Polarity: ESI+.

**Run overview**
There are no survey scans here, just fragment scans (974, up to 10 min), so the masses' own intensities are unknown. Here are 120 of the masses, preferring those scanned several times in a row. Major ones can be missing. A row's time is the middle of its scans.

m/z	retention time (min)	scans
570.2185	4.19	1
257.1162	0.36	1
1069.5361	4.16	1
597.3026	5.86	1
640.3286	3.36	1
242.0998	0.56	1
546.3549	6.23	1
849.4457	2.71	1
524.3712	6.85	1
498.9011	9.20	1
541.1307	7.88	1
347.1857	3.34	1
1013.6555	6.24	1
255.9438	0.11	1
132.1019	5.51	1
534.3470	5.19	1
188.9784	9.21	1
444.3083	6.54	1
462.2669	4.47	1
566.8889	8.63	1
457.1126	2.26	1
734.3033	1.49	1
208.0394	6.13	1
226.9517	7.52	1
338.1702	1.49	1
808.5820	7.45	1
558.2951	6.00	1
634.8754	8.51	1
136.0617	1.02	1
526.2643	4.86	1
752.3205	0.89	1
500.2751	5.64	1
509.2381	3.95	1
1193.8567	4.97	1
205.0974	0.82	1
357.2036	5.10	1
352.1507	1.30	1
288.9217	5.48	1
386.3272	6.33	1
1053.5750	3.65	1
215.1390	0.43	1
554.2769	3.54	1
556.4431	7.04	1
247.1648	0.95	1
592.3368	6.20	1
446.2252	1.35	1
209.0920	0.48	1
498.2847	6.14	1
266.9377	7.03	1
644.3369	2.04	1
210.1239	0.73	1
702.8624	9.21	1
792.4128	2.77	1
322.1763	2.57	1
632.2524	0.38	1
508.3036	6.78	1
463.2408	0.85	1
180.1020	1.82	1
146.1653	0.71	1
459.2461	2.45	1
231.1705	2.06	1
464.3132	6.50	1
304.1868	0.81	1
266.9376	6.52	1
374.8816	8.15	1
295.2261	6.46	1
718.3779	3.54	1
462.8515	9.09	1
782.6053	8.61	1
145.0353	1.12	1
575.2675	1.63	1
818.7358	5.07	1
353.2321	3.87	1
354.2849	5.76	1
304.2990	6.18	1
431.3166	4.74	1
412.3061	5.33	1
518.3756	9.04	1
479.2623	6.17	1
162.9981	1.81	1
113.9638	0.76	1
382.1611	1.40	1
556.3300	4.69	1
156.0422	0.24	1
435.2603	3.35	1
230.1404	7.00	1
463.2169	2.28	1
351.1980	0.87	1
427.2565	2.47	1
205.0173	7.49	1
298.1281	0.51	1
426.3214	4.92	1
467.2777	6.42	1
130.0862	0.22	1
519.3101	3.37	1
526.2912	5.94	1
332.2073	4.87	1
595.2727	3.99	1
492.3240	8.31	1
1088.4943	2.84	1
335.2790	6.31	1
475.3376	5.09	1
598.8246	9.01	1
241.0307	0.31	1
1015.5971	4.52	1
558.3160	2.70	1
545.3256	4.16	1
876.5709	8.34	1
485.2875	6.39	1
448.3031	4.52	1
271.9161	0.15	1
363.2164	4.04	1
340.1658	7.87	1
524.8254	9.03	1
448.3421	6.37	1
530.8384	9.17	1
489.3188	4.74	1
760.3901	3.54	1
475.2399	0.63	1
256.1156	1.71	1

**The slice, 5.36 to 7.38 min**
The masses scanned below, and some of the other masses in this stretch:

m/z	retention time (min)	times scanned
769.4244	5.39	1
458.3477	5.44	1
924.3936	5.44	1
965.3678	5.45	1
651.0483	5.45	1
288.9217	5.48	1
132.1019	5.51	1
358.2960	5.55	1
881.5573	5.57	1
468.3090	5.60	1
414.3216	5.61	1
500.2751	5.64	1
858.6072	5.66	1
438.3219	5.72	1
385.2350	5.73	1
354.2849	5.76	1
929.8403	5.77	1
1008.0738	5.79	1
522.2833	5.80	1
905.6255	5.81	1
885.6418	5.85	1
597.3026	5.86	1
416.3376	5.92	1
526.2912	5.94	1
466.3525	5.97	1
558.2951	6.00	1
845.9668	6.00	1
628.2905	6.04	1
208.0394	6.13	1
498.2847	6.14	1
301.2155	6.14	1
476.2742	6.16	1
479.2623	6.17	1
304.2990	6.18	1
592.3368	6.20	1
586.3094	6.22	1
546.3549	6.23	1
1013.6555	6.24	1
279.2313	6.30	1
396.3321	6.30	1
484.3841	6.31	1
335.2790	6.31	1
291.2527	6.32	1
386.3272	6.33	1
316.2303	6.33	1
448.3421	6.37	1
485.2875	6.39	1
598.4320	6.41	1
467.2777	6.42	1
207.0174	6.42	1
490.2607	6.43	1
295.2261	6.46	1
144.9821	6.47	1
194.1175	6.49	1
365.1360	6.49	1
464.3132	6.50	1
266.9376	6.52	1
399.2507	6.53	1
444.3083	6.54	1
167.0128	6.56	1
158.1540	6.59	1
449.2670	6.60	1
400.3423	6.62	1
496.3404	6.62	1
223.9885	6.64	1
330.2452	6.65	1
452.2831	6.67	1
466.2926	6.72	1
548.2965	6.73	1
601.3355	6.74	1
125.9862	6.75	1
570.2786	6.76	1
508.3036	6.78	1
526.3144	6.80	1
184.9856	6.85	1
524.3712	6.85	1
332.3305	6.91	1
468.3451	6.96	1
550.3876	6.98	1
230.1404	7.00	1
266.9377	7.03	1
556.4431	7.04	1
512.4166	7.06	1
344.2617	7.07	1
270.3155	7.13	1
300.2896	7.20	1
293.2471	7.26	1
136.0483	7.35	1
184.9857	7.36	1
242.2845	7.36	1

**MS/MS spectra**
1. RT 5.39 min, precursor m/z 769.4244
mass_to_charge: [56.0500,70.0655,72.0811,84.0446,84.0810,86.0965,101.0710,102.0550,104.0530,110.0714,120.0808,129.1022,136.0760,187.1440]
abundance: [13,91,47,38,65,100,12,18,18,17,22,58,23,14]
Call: Small ions: 136.0760 C8H10NO+, 129.1022 C6H13N2O+, 120.0808 C8H10N+, 110.0714 C5H8N3+, 102.0550 C4H8NO2+, 101.0710 C4H9N2O+, 86.0965 C5H12N+, 84.0810 C5H10N+, 84.0446 C4H6NO+, 72.0811 C4H10N+, 70.0655 C4H8N+, 56.0500 C3H6N+. Often a marker: 136.0760 (tyrosine immonium), 120.0808 (phenylalanine immonium), 110.0714 (histidine immonium); isomers are possible. No confident formula. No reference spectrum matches.

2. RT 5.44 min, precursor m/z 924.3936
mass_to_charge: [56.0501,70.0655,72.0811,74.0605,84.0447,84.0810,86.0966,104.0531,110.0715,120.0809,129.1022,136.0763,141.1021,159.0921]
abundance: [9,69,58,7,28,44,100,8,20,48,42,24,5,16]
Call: Small ions: 159.0921 C10H11N2+, 136.0763 C8H10NO+, 129.1022 C6H13N2O+, 120.0809 C8H10N+, 110.0715 C5H8N3+, 86.0966 C5H12N+, 84.0810 C5H10N+, 84.0447 C4H6NO+, 74.0605 C3H8NO+, 72.0811 C4H10N+, 70.0655 C4H8N+, 56.0501 C3H6N+. Often a marker: 159.0921 (tryptophan immonium), 136.0763 (tyrosine immonium), 120.0809 (phenylalanine immonium); isomers are possible. No confident formula. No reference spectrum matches.

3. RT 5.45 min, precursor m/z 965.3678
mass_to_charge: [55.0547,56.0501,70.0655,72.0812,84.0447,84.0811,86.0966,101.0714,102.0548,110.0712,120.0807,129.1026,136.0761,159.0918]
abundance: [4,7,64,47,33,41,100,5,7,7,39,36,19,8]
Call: Small ions: 159.0918 C10H11N2+, 136.0761 C8H10NO+, 129.1026 C6H13N2O+, 120.0807 C8H10N+, 110.0712 C5H8N3+, 102.0548 C4H8NO2+, 86.0966 C5H12N+, 84.0811 C5H10N+, 84.0447 C4H6NO+, 72.0812 C4H10N+, 70.0655 C4H8N+, 56.0501 C3H6N+. Often a marker: 136.0761 (tyrosine immonium), 120.0807 (phenylalanine immonium), 86.0966 (leucine or isoleucine immonium); isomers are possible. No confident formula. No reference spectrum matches.

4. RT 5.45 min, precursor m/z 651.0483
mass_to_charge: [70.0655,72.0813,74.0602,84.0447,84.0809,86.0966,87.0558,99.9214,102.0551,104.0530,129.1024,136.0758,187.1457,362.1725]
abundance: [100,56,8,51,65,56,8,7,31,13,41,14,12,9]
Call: Small ions: 136.0758 C8H10NO+, 129.1024 C6H13N2O+, 102.0551 C4H8NO2+, 87.0558 C3H7N2O+, 86.0966 C5H12N+, 84.0809 C5H10N+, 84.0447 C4H6NO+, 74.0602 C3H8NO+, 72.0813 C4H10N+, 70.0655 C4H8N+. Often a marker: 86.0966 (leucine or isoleucine immonium), 84.0809 (lysine or pipecolate immonium), 84.0447 (glutamate or glutamine fragment); isomers are possible. No confident formula. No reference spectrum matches.

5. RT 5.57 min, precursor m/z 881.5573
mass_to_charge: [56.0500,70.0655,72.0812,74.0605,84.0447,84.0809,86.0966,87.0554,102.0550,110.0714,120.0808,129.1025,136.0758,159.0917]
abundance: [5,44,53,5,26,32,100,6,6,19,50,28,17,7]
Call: Small ions: 159.0917 C10H11N2+, 136.0758 C8H10NO+, 129.1025 C6H13N2O+, 120.0808 C8H10N+, 110.0714 C5H8N3+, 102.0550 C4H8NO2+, 87.0554 C3H7N2O+, 86.0966 C5H12N+, 84.0809 C5H10N+, 84.0447 C4H6NO+, 74.0605 C3H8NO+, 72.0812 C4H10N+, 70.0655 C4H8N+, 56.0500 C3H6N+. Often a marker: 136.0758 (tyrosine immonium), 120.0808 (phenylalanine immonium), 110.0714 (histidine immonium); isomers are possible. No confident formula. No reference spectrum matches.

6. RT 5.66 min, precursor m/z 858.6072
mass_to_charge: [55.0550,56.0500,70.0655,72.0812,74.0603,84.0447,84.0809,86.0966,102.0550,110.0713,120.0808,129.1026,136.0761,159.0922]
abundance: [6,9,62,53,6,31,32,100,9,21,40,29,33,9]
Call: C50H84NO10+; most likely C25H40O5 as [2M+NH4]+. No structure assigned. This ion alone may not settle the call. Estimated probability 0.73.
Peak assignments: 55.0550 C4H7+; 56.0500 C3H6N+; 70.0655 C4H8N+; 72.0812 C4H10N+; 74.0603 C3H8NO+; 84.0447 C4H6NO+; 84.0809 C5H10N+; 86.0966 C5H12N+; 102.0550 C4H8NO2+; 120.0808 C8H10N+; 136.0761 C8H10NO+

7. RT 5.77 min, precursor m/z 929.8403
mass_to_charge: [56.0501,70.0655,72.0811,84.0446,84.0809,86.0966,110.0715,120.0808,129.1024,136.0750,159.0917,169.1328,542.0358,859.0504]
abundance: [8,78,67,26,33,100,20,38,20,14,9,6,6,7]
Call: Small ions: 159.0917 C10H11N2+, 129.1024 C6H13N2O+, 120.0808 C8H10N+, 110.0715 C5H8N3+, 86.0966 C5H12N+, 84.0809 C5H10N+, 84.0446 C4H6NO+, 72.0811 C4H10N+, 70.0655 C4H8N+, 56.0501 C3H6N+. Often a marker: 120.0808 (phenylalanine immonium), 110.0715 (histidine immonium), 86.0966 (leucine or isoleucine immonium); isomers are possible. No confident formula. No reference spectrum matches.

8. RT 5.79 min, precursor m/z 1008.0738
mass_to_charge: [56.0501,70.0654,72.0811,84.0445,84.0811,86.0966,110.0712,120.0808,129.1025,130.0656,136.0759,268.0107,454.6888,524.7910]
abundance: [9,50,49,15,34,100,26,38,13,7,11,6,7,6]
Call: Small ions: 136.0759 C8H10NO+, 130.0656 C9H8N+, 129.1025 C6H13N2O+, 120.0808 C8H10N+, 110.0712 C5H8N3+, 86.0966 C5H12N+, 84.0811 C5H10N+, 84.0445 C4H6NO+, 72.0811 C4H10N+, 70.0654 C4H8N+, 56.0501 C3H6N+. Often a marker: 120.0808 (phenylalanine immonium), 110.0712 (histidine immonium), 86.0966 (leucine or isoleucine immonium); isomers are possible. No confident formula. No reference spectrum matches.

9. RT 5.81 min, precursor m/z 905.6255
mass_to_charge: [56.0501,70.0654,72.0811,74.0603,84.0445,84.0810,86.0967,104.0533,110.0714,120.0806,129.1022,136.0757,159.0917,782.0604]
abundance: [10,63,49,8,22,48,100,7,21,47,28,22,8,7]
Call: Small ions: 159.0917 C10H11N2+, 136.0757 C8H10NO+, 129.1022 C6H13N2O+, 120.0806 C8H10N+, 110.0714 C5H8N3+, 86.0967 C5H12N+, 84.0810 C5H10N+, 84.0445 C4H6NO+, 74.0603 C3H8NO+, 72.0811 C4H10N+, 70.0654 C4H8N+, 56.0501 C3H6N+. Often a marker: 136.0757 (tyrosine immonium), 120.0806 (phenylalanine immonium), 110.0714 (histidine immonium); isomers are possible. No confident formula. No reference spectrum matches.

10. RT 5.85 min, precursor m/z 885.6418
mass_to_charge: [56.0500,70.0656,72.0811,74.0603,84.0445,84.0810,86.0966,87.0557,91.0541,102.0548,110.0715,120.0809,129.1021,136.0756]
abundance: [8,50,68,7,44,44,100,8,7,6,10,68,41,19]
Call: Small ions: 136.0756 C8H10NO+, 129.1021 C6H13N2O+, 120.0809 C8H10N+, 110.0715 C5H8N3+, 102.0548 C4H8NO2+, 91.0541 C7H7+, 87.0557 C3H7N2O+, 86.0966 C5H12N+, 84.0810 C5H10N+, 84.0445 C4H6NO+, 74.0603 C3H8NO+, 72.0811 C4H10N+, 70.0656 C4H8N+, 56.0500 C3H6N+. Often a marker: 136.0756 (tyrosine immonium), 120.0809 (phenylalanine immonium), 86.0966 (leucine or isoleucine immonium); isomers are possible. No confident formula. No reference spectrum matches.

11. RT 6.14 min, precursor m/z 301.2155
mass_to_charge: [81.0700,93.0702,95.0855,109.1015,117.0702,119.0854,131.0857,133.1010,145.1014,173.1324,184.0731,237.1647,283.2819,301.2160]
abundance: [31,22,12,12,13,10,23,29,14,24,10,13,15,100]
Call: Level 4: C20H29O2+.
Peak assignments: 81.0700 C6H9+; 93.0702 C7H9+; 95.0855 C7H11+; 109.1015 C8H13+; 117.0702 C9H9+; 119.0854 C9H11+; 131.0857 C10H11+; 133.1010 C10H13+; 145.1014 C11H13+; 173.1324 C13H17+; 237.1647 C18H21+; 301.2160 precursor

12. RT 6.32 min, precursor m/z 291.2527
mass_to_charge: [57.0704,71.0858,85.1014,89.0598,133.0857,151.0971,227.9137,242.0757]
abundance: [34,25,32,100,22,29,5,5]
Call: Ion formula C16H35O4+; adduct and structure open. Estimated probability 1.00. Class: Organooxygen compounds.
Peak assignments: 57.0704 C4H9+; 71.0858 C5H11+; 85.1014 C6H13+; 151.0971 C6H15O4+

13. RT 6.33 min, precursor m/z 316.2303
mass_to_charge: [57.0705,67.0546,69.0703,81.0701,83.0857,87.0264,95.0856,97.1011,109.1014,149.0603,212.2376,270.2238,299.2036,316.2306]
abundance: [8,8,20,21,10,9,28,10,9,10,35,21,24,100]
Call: C17H34NO2S+; most likely C17H33NO2S as [M+H]+. No structure assigned. Estimated probability 0.95. Class: Carboxylic acids and derivatives.
Ranked candidates for C17H33NO2S [M+H]+: 2-tridecyl-1,3-thiazolidine-4-carboxylic acid, CCCCCCCCCCCCCC1NC(C(=O)O)CS1: 42%; other: 58%
Peak assignments: 57.0705 C4H9+; 67.0546 C5H7+; 69.0703 C5H9+; 81.0701 C6H9+; 83.0857 C6H11+; 87.0264 C4H7S+; 95.0856 C7H11+; 97.1011 C7H13+; 109.1014 C8H13+; 212.2376 C14H30N+; 299.2036 C17H31O2S+; 316.2306 precursor

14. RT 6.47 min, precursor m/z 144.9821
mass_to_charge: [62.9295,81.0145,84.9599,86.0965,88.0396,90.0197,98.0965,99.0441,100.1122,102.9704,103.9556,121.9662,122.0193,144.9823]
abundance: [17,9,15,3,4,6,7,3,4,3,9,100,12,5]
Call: Likely inorganic or metal-containing ion. Estimated probability 0.80.

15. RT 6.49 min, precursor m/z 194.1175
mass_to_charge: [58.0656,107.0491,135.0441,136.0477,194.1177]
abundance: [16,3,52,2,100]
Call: Tentatively (4-carboxyphenyl)methyl-trimethylazanium, C[N+](C)(C)Cc1ccc(C(=O)O)cc1 (C11H16NO2, [M]+). Estimated probability 0.58.
Ranked candidates for C11H16NO2 [M]+: (4-carboxyphenyl)methyl-trimethylazanium, C[N+](C)(C)Cc1ccc(C(=O)O)cc1: 58%; (3-carboxyphenyl)methyl-trimethylazanium, C[N+](C)(C)Cc1cccc(C(=O)O)c1: 6%; other: 36%
Peak assignments: 58.0656 C3H8N+; 107.0491 C7H7O+; 135.0441 C8H7O2+; 194.1177 precursor

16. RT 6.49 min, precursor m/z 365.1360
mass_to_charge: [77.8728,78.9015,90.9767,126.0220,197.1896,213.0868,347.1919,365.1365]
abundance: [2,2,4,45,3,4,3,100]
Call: Tentative composition C20H22NaO5+. A better scan would help confirm this.

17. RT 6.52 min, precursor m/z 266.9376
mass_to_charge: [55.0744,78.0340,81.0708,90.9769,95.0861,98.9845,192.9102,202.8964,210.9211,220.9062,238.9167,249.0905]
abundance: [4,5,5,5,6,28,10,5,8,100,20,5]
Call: Likely inorganic or metal-containing ion. Estimated probability 0.80.

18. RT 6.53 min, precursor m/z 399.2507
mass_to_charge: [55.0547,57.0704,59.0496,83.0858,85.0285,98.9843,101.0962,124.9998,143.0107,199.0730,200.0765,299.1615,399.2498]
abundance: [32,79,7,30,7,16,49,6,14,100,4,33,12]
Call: Likely Tri(butoxyethyl)phosphate, CCCCOCCOP(=O)(OCCOCCCC)OCCOCCCC (C18H39O7P, [M+H]+). Estimated probability 0.86. Class: Organic phosphoric acids and derivatives.
Ranked candidates for C18H39O7P [M+H]+: Tri(butoxyethyl)phosphate, CCCCOCCOP(=O)(OCCOCCCC)OCCOCCCC: 86%; other: 14%
Peak assignments: 55.0547 C4H7+; 57.0704 C4H9+ from *CCCC; 59.0496 C3H7O+; 83.0858 C6H11+; 85.0285 C4H5O2+; 98.9843 H4O4P+; 101.0962 C6H13O+ from *CCOCCCC; 124.9998 C2H6O4P+; 143.0107 C2H8O5P+; 199.0730 C6H16O5P+; 299.1615 C12H28O6P+ from *OP(=O)(OCCOCCCC)OCCOCCCC; 399.2498 precursor

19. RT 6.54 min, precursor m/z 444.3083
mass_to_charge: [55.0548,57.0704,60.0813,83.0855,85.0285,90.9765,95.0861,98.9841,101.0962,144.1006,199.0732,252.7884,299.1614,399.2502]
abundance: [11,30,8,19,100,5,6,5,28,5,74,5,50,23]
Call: C20H47NO7P+; most likely C20H43O7P as [M+NH4]+. No structure assigned. A better scan would help confirm this. Estimated probability 0.81.
Peak assignments: 55.0548 C4H7+; 57.0704 C4H9+; 83.0855 C6H11+; 85.0285 C4H5O2+; 95.0861 C7H11+; 98.9841 H4O4P+; 101.0962 C6H13O+; 199.0732 C6H16O5P+; 299.1614 C12H28O6P+; 399.2502 C18H40O7P+

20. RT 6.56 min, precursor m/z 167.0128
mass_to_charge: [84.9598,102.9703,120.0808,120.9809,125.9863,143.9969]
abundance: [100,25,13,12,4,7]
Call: Probably not a sample metabolite as such: calcium adduct ion, CaC5H7N2O2+. Estimated probability 0.86.

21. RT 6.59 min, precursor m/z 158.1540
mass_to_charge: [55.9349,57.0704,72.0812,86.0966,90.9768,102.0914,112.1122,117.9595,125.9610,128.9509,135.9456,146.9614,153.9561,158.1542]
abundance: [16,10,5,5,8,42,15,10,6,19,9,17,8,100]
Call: C9H20NO+; most likely C9H19NO as [M+H]+. No structure assigned.

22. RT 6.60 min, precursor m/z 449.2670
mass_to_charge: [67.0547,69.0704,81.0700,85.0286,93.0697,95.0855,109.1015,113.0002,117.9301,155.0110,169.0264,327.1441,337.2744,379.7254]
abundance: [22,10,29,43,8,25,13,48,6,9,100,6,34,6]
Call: [M+H]+ of C22H41O7P; a weak lead is CCCCCC=CCC=CCCCCCCCC(=O)OCC(O)COP(=O)(O)OC or something close to it. Estimated probability 0.51.
Peak assignments: 67.0547 C5H7+; 69.0704 C5H9+; 81.0700 C6H9+; 85.0286 C4H5O2+; 93.0697 C7H9+; 95.0855 C7H11+; 109.1015 C8H13+; 113.0002 CH6O4P+; 155.0110 C3H8O5P+; 169.0264 C4H10O5P+; 337.2744 C21H37O3+

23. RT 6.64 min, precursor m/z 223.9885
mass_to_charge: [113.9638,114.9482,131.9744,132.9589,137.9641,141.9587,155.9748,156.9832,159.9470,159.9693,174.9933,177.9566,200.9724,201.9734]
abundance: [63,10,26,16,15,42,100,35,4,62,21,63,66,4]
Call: Likely inorganic or metal-containing ion. Estimated probability 0.80.

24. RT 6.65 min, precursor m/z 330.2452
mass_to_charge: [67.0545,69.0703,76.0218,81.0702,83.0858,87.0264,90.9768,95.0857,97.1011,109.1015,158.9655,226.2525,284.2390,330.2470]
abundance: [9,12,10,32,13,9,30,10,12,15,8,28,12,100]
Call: Mass differences fit CH2O2 to 284.2390. Small ions: 109.1015 C8H13+, 97.1011 C7H13+, 95.0857 C7H11+, 83.0858 C6H11+, 81.0702 C6H9+, 69.0703 C5H9+, 67.0545 C5H7+. No confident formula. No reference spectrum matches.

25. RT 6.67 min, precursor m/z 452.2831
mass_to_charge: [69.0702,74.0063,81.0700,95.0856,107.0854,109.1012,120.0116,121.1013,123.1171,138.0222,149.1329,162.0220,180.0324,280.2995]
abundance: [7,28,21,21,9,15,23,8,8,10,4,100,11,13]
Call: Tentatively CC(=O)NC(CS(=O)CC=C(C)CCC=C(C)CCC=C(C)CCC=C(C)C)C(=O)O (C25H41NO4S, [M+H]+). Estimated probability 0.52.
Ranked candidates for C25H41NO4S [M+H]+: CC(=O)NC(CS(=O)CC=C(C)CCC=C(C)CCC=C(C)CCC=C(C)C)C(=O)O: 52%; other: 48%
Peak assignments: 69.0702 C5H9+; 74.0063 C2H4NS+; 81.0700 C6H9+; 95.0856 C7H11+; 107.0854 C8H11+; 109.1012 C8H13+; 120.0116 C3H6NO2S+; 121.1013 C9H13+; 123.1171 C9H15+; 138.0222 C3H8NO3S+; 149.1329 C11H17+; 162.0220 C5H8NO3S+; 180.0324 C5H10NO4S+; 280.2995 C19H38N+

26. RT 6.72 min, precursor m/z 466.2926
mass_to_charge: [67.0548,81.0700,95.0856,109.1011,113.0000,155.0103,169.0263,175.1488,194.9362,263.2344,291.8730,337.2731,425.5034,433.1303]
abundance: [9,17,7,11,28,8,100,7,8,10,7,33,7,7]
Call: [M+NH4]+ of C22H41O7P; a weak lead is CCCCCC=CCC=CCCCCCCCC(=O)OCC(O)COP(=O)(O)OC or something close to it. Estimated probability 0.56. Class: Glycerophospholipids.
Peak assignments: 67.0548 C5H7+; 81.0700 C6H9+; 95.0856 C7H11+; 109.1011 C8H13+; 113.0000 CH6O4P+; 155.0103 C3H8O5P+; 169.0263 C4H10O5P+; 175.1488 C13H19+; 337.2731 C21H37O3+

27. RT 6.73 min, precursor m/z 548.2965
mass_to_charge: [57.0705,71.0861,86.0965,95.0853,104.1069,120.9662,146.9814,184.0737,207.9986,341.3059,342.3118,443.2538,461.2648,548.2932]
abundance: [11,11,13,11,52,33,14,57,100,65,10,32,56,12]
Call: A weak lead: LPS 18:0, C24H48NO9P, [M+Na]+. Estimated probability 0.65.
Peak assignments: 57.0705 C4H9+; 71.0861 C5H11+; 86.0965 C5H12N+; 95.0853 C7H11+; 104.1069 C5H14NO+; 146.9814 C2H5NaO4P+; 207.9986 C3H8NNaO6P+; 341.3059 C21H41O3+; 443.2538 C21H41NaO6P+; 461.2648 C21H43NaO7P+; 548.2932 precursor

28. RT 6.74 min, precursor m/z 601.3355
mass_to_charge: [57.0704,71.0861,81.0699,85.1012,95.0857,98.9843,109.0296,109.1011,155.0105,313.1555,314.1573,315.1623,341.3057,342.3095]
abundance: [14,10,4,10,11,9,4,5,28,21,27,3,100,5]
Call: Likely the lipid LPI 18:0 (C27H53O12P, [M+H]+). Estimated probability 0.77.
Peak assignments: 57.0704 C4H9+; 71.0861 C5H11+; 85.1012 C6H13+; 95.0857 C7H11+; 98.9843 H4O4P+; 109.1011 C8H13+; 155.0105 C3H8O5P+; 313.1555 C16H26O4P+; 341.3057 C21H41O3+

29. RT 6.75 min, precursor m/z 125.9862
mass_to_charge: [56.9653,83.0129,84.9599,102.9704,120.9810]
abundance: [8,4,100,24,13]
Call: Probably not a sample metabolite as such: calcium adduct ion, CaC3H4NO2+. Estimated probability 0.65.

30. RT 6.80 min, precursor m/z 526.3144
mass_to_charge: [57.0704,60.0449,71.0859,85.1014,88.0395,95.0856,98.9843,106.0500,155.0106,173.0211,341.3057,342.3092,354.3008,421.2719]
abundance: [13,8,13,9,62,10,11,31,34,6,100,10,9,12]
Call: Appears at about the same time as scan 27, and together they fit one molecule, C24H48NO9P, as [M+Na]+ there and [M+H]+ here. A weak lead: LPS 18:0, C24H48NO9P, [M+H]+. Estimated probability 0.70.
Peak assignments: 57.0704 C4H9+; 60.0449 C2H6NO+; 71.0859 C5H11+; 85.1014 C6H13+; 88.0395 C3H6NO2+; 95.0856 C7H11+; 98.9843 H4O4P+; 106.0500 C3H8NO3+; 155.0106 C3H8O5P+; 173.0211 C3H10O6P+; 341.3057 C21H41O3+; 354.3008 C21H40NO3+; 421.2719 C21H42O6P+

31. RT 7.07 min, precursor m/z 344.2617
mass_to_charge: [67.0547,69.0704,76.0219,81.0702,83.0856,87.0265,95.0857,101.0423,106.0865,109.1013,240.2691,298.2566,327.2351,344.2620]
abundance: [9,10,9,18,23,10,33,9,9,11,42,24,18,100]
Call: C19H38NO2S+; most likely C19H37NO2S as [M+H]+. No structure assigned. Estimated probability 0.95. Class: Carboxylic acids and derivatives.
Ranked candidates for C19H37NO2S [M+H]+: CCCCCCCCCCCCCCCC1NC(C(=O)O)CS1 (in silico): 21%; other: 79%
Peak assignments: 67.0547 C5H7+; 69.0704 C5H9+; 76.0219 C2H6NS+; 81.0702 C6H9+; 83.0856 C6H11+; 87.0265 C4H7S+; 95.0857 C7H11+; 101.0423 C5H9S+; 106.0865 C4H12NO2+; 109.1013 C8H13+; 240.2691 C16H34N+; 298.2566 C18H36NS+; 327.2351 C19H35O2S+; 344.2620 precursor

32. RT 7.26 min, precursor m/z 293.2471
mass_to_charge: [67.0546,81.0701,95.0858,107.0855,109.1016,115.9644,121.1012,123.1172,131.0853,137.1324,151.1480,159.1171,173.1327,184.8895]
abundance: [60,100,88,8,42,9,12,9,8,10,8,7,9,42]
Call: Ion formula C19H33O2+; adduct and structure open. Estimated probability 1.00. Class: Fatty Acyls.
Peak assignments: 67.0546 C5H7+; 81.0701 C6H9+; 95.0858 C7H11+; 107.0855 C8H11+; 109.1016 C8H13+; 121.1012 C9H13+; 123.1172 C9H15+; 131.0853 C10H11+; 137.1324 C10H17+; 151.1480 C11H19+; 159.1171 C12H15+

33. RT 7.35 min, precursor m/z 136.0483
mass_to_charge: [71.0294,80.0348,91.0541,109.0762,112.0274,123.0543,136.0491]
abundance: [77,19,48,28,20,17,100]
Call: Tentative composition C4H7N3NaO+. This ion alone may not settle the call.

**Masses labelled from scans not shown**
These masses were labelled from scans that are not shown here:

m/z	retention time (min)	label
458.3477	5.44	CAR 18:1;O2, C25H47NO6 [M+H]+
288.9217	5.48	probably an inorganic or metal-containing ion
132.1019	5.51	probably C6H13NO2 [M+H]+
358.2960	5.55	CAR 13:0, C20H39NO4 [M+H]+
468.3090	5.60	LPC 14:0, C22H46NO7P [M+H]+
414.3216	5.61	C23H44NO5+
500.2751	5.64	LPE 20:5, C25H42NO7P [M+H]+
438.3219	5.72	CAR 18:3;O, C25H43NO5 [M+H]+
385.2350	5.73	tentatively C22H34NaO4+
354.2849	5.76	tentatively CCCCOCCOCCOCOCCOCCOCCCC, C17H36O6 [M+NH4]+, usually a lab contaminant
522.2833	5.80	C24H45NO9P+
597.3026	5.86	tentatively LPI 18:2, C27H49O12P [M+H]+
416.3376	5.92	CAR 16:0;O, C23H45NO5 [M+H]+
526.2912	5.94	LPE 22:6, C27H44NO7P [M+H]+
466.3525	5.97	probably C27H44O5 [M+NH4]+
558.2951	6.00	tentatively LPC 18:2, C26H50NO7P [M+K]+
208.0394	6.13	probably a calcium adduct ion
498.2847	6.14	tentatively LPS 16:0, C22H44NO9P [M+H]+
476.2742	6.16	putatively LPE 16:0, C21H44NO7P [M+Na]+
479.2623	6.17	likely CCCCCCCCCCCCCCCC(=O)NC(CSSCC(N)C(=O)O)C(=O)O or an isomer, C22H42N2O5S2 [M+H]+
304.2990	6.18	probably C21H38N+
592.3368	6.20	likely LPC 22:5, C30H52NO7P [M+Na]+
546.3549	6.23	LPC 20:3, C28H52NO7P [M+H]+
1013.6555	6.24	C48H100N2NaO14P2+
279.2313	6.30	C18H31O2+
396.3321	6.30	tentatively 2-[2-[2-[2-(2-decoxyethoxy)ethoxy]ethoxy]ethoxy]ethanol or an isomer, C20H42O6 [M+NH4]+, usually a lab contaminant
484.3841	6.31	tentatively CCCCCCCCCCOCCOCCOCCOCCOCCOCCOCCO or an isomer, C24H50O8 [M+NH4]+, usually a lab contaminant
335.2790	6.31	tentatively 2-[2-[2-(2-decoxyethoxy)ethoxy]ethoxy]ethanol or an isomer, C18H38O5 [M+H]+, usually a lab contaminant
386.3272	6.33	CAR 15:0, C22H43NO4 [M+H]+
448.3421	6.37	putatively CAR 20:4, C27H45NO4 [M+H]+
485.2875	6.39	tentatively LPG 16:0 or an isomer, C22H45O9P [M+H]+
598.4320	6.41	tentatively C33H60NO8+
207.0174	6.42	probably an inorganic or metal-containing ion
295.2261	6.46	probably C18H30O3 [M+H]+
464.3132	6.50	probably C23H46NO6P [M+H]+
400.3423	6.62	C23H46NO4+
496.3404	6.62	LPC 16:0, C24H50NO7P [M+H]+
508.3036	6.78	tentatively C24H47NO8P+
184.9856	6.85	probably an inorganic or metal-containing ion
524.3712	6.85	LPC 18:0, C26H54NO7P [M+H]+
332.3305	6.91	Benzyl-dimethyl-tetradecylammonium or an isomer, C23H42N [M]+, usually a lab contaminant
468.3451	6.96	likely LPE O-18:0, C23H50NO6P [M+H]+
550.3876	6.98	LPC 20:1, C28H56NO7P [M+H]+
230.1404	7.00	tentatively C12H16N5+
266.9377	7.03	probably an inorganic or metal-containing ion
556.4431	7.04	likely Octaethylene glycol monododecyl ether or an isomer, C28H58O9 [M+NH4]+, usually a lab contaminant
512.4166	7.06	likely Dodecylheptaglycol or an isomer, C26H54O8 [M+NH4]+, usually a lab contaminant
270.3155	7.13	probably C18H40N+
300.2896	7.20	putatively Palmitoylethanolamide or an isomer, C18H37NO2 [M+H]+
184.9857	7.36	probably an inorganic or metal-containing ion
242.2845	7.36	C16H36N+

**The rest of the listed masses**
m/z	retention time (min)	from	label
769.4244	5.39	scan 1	unknown
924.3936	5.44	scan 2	unknown
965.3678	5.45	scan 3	unknown
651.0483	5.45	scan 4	unknown
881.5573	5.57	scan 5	unknown
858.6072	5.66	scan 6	probably C25H40O5 [2M+NH4]+
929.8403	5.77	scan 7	unknown
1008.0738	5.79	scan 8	unknown
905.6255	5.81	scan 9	unknown
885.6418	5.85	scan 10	unknown
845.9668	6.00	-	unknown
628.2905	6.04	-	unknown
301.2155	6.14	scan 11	C20H29O2+
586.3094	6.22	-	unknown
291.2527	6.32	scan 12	C16H35O4+
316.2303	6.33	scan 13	probably C17H33NO2S [M+H]+
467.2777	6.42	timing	probably [M+H-H2O]+ of the molecule that gives 485.2875 (tentatively LPG 16:0 or an isomer)
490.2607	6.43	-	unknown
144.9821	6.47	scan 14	probably an inorganic or metal-containing ion
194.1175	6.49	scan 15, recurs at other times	tentatively (4-carboxyphenyl)methyl-trimethylazanium, C11H16NO2 [M]+, usually a lab contaminant (perhaps background, or a peak's tail)
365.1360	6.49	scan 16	tentatively C20H22NaO5+
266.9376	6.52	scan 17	probably an inorganic or metal-containing ion
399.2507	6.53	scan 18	likely Tri(butoxyethyl)phosphate, C18H39O7P [M+H]+, usually a lab contaminant
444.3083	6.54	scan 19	probably C20H43O7P [M+NH4]+
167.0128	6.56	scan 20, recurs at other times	probably a calcium adduct ion (perhaps background, or a peak's tail)
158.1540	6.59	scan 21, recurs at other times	probably C9H19NO [M+H]+ (perhaps background, or a peak's tail)
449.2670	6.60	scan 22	tentatively CCCCCC=CCC=CCCCCCCCC(=O)OCC(O)COP(=O)(O)OC or an isomer, C22H41O7P [M+H]+
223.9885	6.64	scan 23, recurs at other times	probably an inorganic or metal-containing ion (perhaps background, or a peak's tail)
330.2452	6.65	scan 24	unknown
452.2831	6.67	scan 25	tentatively CC(=O)NC(CS(=O)CC=C(C)CCC=C(C)CCC=C(C)CCC=C(C)C)C(=O)O, C25H41NO4S [M+H]+
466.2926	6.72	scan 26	tentatively CCCCCC=CCC=CCCCCCCCC(=O)OCC(O)COP(=O)(O)OC or an isomer, C22H41O7P [M+NH4]+
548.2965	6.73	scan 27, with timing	probably [M+Na]+ of the molecule that gives 526.3144 (tentatively LPS 18:0)
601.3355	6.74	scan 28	likely LPI 18:0, C27H53O12P [M+H]+
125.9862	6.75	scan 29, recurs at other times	probably a calcium adduct ion (perhaps background, or a peak's tail)
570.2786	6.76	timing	probably [M+2Na-H]+ of the molecule that gives 526.3144 (tentatively LPS 18:0)
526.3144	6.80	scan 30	tentatively LPS 18:0, C24H48NO9P [M+H]+
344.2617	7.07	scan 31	probably C19H37NO2S [M+H]+
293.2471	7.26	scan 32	C19H33O2+
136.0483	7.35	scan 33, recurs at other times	tentatively C4H7N3NaO+ (perhaps background, or a peak's tail)

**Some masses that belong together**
- At 6.39 min, 2 masses probably come from one molecule, tentatively LPG 16:0 or an isomer (C22H45O9P): 485.2875 [M+H]+ and 467.2777 [M+H-H2O]+.
- At 6.80 min, 3 masses probably come from one molecule, tentatively LPS 18:0 (C24H48NO9P): 526.3144 [M+H]+, 548.2965 [M+Na]+ and 570.2786 [M+2Na-H]+.